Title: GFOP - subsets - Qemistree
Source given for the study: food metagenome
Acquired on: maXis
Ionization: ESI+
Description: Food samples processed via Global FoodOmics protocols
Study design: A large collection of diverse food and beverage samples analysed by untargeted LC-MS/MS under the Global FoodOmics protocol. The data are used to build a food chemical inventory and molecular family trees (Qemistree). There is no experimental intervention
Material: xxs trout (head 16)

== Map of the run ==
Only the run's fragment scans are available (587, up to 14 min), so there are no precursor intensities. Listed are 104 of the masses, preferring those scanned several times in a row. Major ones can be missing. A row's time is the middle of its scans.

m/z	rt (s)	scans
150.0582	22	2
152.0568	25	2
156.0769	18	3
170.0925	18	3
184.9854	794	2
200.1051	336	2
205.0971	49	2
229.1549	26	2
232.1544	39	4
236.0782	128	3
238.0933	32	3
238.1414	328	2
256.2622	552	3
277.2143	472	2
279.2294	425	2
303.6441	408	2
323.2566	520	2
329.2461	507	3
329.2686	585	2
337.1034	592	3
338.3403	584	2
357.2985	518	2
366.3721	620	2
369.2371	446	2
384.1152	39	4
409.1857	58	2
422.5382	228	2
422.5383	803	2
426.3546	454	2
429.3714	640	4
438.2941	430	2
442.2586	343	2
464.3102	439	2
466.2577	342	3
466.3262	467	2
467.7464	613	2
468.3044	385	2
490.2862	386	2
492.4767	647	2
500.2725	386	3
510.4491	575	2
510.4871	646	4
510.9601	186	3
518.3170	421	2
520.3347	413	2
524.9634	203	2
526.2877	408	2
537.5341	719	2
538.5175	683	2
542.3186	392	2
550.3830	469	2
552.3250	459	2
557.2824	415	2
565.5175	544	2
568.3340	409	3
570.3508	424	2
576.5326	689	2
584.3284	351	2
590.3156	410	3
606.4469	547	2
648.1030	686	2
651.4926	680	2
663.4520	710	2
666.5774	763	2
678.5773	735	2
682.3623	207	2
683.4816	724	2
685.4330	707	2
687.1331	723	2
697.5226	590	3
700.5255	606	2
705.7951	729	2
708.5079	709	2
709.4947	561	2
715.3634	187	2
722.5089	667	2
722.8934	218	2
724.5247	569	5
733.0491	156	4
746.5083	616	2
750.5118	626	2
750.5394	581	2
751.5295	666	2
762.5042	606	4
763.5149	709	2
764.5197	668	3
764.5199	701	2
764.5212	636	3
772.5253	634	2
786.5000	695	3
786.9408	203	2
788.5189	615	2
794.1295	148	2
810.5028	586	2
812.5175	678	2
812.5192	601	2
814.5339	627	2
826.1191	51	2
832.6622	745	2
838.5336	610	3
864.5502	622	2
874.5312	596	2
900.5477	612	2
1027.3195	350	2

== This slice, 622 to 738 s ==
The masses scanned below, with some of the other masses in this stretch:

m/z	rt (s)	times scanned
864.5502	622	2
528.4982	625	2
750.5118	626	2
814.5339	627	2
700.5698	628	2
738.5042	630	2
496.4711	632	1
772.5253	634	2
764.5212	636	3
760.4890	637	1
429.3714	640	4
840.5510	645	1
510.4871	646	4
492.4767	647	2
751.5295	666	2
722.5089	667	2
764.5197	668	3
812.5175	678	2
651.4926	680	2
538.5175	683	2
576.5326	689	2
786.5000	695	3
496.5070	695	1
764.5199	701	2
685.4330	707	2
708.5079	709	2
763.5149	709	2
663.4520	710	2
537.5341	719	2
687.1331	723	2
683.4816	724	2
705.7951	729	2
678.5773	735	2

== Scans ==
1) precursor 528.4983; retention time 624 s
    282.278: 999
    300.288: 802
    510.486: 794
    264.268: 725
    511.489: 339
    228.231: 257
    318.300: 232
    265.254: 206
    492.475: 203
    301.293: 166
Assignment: Fragment formulas: 510.486 C32H64NO3+, 300.288 C18H38NO2+, 282.278 C18H36NO+, 264.268 C18H34N+. Ion formula C32H66NO4+; adduct and structure open. Class: Sphingolipids.

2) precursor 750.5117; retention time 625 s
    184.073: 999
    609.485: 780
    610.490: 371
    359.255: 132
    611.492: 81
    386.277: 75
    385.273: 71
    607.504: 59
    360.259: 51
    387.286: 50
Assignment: Ion formula C42H73NO8P+; adduct and structure open. Class: Glycerophospholipids.

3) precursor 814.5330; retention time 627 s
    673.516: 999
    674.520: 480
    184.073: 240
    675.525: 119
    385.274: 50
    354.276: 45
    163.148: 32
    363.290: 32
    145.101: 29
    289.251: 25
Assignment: Ion formula C47H77NO8P+; adduct and structure open. Class: Glycerophospholipids.

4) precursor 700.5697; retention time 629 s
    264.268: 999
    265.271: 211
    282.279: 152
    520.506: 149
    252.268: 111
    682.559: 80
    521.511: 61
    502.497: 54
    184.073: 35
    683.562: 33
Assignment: Level 3: HexCer 18:1;O2/16:0 | C40H77NO8 | [M+H]+.

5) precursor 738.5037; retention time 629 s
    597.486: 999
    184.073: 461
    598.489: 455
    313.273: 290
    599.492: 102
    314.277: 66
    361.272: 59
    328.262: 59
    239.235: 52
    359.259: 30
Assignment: Assigned product ions: 361.272 C23H37O3+, 328.262 C22H34NO+, 313.273 C19H37O3+, 239.235 C16H31O+. Ion formula C41H73NO8P+; adduct and structure open. Class: Glycerophospholipids.

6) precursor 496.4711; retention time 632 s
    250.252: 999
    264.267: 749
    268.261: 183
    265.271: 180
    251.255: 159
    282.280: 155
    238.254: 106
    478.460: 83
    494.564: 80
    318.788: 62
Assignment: [M+H]+ of Cer 31:1;O2, C31H61NO3 (rule-based lipid annotation).

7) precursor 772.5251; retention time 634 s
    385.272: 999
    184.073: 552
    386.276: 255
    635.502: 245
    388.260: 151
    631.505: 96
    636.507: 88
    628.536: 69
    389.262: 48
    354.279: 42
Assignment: Ion formula C45H75NO7P+; adduct and structure open. Class: Glycerophospholipids.

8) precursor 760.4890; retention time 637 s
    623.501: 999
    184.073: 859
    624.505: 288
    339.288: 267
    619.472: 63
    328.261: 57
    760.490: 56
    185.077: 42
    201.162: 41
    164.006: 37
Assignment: Best ion formula, uncertain: C43H71NO8P+. A better scan would help confirm this.

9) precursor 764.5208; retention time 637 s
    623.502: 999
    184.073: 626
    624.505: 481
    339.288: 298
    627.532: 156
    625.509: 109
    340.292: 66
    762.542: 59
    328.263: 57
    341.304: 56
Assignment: Peaks explained: 627.532 C41H71O4+, 339.288 C21H39O3+. Ion formula C43H75NO8P+; adduct and structure open. Class: Glycerophospholipids.

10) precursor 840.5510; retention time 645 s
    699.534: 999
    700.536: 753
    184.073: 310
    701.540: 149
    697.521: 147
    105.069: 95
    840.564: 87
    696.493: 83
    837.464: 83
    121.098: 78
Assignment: Ion formula C49H79NO8P+; adduct and structure open. Class: Glycerophospholipids.

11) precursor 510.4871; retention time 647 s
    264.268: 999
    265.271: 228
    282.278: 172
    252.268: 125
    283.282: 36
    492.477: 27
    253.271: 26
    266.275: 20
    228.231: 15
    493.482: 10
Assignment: Peaks explained: 282.278 C18H36NO+, 264.268 C18H34N+, 252.268 C17H34N+. ceramide; Cer 18:1;O2/14:0; C32H63NO3; [M+H]+.

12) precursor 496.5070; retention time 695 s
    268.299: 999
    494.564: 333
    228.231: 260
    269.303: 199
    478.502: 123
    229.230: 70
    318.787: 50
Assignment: Tentatively N-(3-hydroxyoctadecan-2-yl)tetradecanamide, CCCCCCCCCCCCCCCC(O)C(C)NC(=O)CCCCCCCCCCCCC or a related isomer (C32H65NO2, [M+H]+).

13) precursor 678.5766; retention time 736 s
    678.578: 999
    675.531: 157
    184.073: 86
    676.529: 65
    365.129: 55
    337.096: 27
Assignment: Best ion formula, uncertain: C38H81NO6P+. A better scan would help confirm this.

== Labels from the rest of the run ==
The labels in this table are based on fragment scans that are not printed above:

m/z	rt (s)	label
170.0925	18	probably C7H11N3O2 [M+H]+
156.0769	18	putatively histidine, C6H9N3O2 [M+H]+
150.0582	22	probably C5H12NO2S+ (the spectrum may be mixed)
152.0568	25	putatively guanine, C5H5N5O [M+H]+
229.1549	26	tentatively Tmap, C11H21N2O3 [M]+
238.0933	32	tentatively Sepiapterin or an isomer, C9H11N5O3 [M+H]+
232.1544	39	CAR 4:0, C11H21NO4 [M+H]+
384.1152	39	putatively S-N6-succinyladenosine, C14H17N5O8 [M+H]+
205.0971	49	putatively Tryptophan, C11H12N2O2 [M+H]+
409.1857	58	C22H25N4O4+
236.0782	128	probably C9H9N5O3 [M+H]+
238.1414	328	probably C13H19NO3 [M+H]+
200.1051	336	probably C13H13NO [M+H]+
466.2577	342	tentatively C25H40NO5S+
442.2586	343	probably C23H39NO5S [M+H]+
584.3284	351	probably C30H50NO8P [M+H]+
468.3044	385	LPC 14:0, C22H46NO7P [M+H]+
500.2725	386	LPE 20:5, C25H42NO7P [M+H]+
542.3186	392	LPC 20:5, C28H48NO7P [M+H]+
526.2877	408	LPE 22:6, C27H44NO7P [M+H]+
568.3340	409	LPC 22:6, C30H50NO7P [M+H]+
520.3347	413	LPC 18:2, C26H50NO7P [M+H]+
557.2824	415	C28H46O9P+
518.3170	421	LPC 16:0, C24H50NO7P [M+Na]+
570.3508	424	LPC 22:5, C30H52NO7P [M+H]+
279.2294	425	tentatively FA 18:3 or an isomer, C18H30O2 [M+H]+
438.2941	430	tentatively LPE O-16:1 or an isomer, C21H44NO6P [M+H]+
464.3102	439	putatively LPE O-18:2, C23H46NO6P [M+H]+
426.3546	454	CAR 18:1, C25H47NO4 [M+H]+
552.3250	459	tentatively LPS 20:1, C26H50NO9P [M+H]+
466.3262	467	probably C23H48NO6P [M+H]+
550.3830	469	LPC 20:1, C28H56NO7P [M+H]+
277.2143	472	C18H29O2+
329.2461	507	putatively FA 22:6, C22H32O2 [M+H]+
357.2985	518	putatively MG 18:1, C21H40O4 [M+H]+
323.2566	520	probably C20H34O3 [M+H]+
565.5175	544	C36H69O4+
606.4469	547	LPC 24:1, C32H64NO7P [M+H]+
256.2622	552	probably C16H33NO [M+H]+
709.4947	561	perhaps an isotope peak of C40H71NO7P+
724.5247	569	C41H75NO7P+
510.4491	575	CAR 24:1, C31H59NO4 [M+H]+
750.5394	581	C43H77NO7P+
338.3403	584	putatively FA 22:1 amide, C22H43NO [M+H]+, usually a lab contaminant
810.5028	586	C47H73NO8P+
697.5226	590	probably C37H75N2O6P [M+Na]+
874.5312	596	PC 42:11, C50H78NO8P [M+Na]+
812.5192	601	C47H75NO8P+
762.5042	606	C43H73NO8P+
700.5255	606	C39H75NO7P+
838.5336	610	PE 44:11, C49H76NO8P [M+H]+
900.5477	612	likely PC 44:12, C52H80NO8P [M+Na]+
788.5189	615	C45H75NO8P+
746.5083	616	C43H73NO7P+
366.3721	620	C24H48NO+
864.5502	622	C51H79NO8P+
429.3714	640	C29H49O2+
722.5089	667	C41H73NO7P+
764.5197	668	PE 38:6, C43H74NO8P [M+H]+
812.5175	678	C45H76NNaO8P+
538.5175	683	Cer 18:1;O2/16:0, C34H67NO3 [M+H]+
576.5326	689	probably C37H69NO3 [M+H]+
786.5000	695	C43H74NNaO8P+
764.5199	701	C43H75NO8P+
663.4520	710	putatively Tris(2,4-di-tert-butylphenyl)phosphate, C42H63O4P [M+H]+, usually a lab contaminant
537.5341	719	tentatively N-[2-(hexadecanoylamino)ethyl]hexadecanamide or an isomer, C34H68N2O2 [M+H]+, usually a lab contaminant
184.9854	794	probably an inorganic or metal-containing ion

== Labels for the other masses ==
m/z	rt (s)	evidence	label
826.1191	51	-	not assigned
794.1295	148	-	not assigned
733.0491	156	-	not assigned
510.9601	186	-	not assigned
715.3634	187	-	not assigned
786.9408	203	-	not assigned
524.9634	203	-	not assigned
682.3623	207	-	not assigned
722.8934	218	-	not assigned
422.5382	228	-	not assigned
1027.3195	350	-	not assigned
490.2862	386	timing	probably [M+Na]+ of the molecule that gives 468.3044 (LPC 14:0)
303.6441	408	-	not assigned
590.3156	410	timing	probably [M+Na]+ of the molecule that gives 568.3340 (LPC 22:6)
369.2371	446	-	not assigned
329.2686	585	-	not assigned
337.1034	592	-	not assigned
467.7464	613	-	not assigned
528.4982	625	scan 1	C32H66NO4+
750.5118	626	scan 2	C42H73NO8P+
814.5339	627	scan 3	C47H77NO8P+
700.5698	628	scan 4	HexCer 18:1;O2/16:0, C40H77NO8 [M+H]+
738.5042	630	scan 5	C41H73NO8P+
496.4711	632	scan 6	Cer 31:1;O2, C31H61NO3 [M+H]+
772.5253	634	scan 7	C45H75NO7P+
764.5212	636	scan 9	C43H75NO8P+
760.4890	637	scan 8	tentatively C43H71NO8P+
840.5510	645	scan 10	C49H79NO8P+
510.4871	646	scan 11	Cer 18:1;O2/14:0, C32H63NO3 [M+H]+
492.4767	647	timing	probably [M+H-H2O]+ of the molecule that gives 510.4871 (Cer 18:1;O2/14:0)
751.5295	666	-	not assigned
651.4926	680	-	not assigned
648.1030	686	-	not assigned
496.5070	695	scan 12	tentatively N-(3-hydroxyoctadecan-2-yl)tetradecanamide or an isomer, C32H65NO2 [M+H]+
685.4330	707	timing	probably [M+Na]+ of the molecule that gives 663.4520 (putatively Tris(2,4-di-tert-butylphenyl)phosphate), usually a lab contaminant
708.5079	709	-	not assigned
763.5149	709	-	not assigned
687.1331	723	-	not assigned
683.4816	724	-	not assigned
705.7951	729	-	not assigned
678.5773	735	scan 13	tentatively C38H81NO6P+
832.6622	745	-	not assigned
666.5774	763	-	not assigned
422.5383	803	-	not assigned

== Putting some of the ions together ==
- At 385 s, 2 masses probably come from one molecule, LPC 14:0 (C22H46NO7P): 468.3044 [M+H]+ and 490.2862 [M+Na]+.
- At 409 s, 2 masses probably come from one molecule, LPC 22:6 (C30H50NO7P): 568.3340 [M+H]+ and 590.3156 [M+Na]+.
- At 646 s, 2 masses probably come from one molecule, Cer 18:1;O2/14:0 (C32H63NO3): 510.4871 [M+H]+ and 492.4767 [M+H-H2O]+.
- At 710 s, 2 masses probably come from one molecule, putatively Tris(2,4-di-tert-butylphenyl)phosphate (C42H63O4P), usually a lab contaminant: 663.4520 [M+H]+ and 685.4330 [M+Na]+.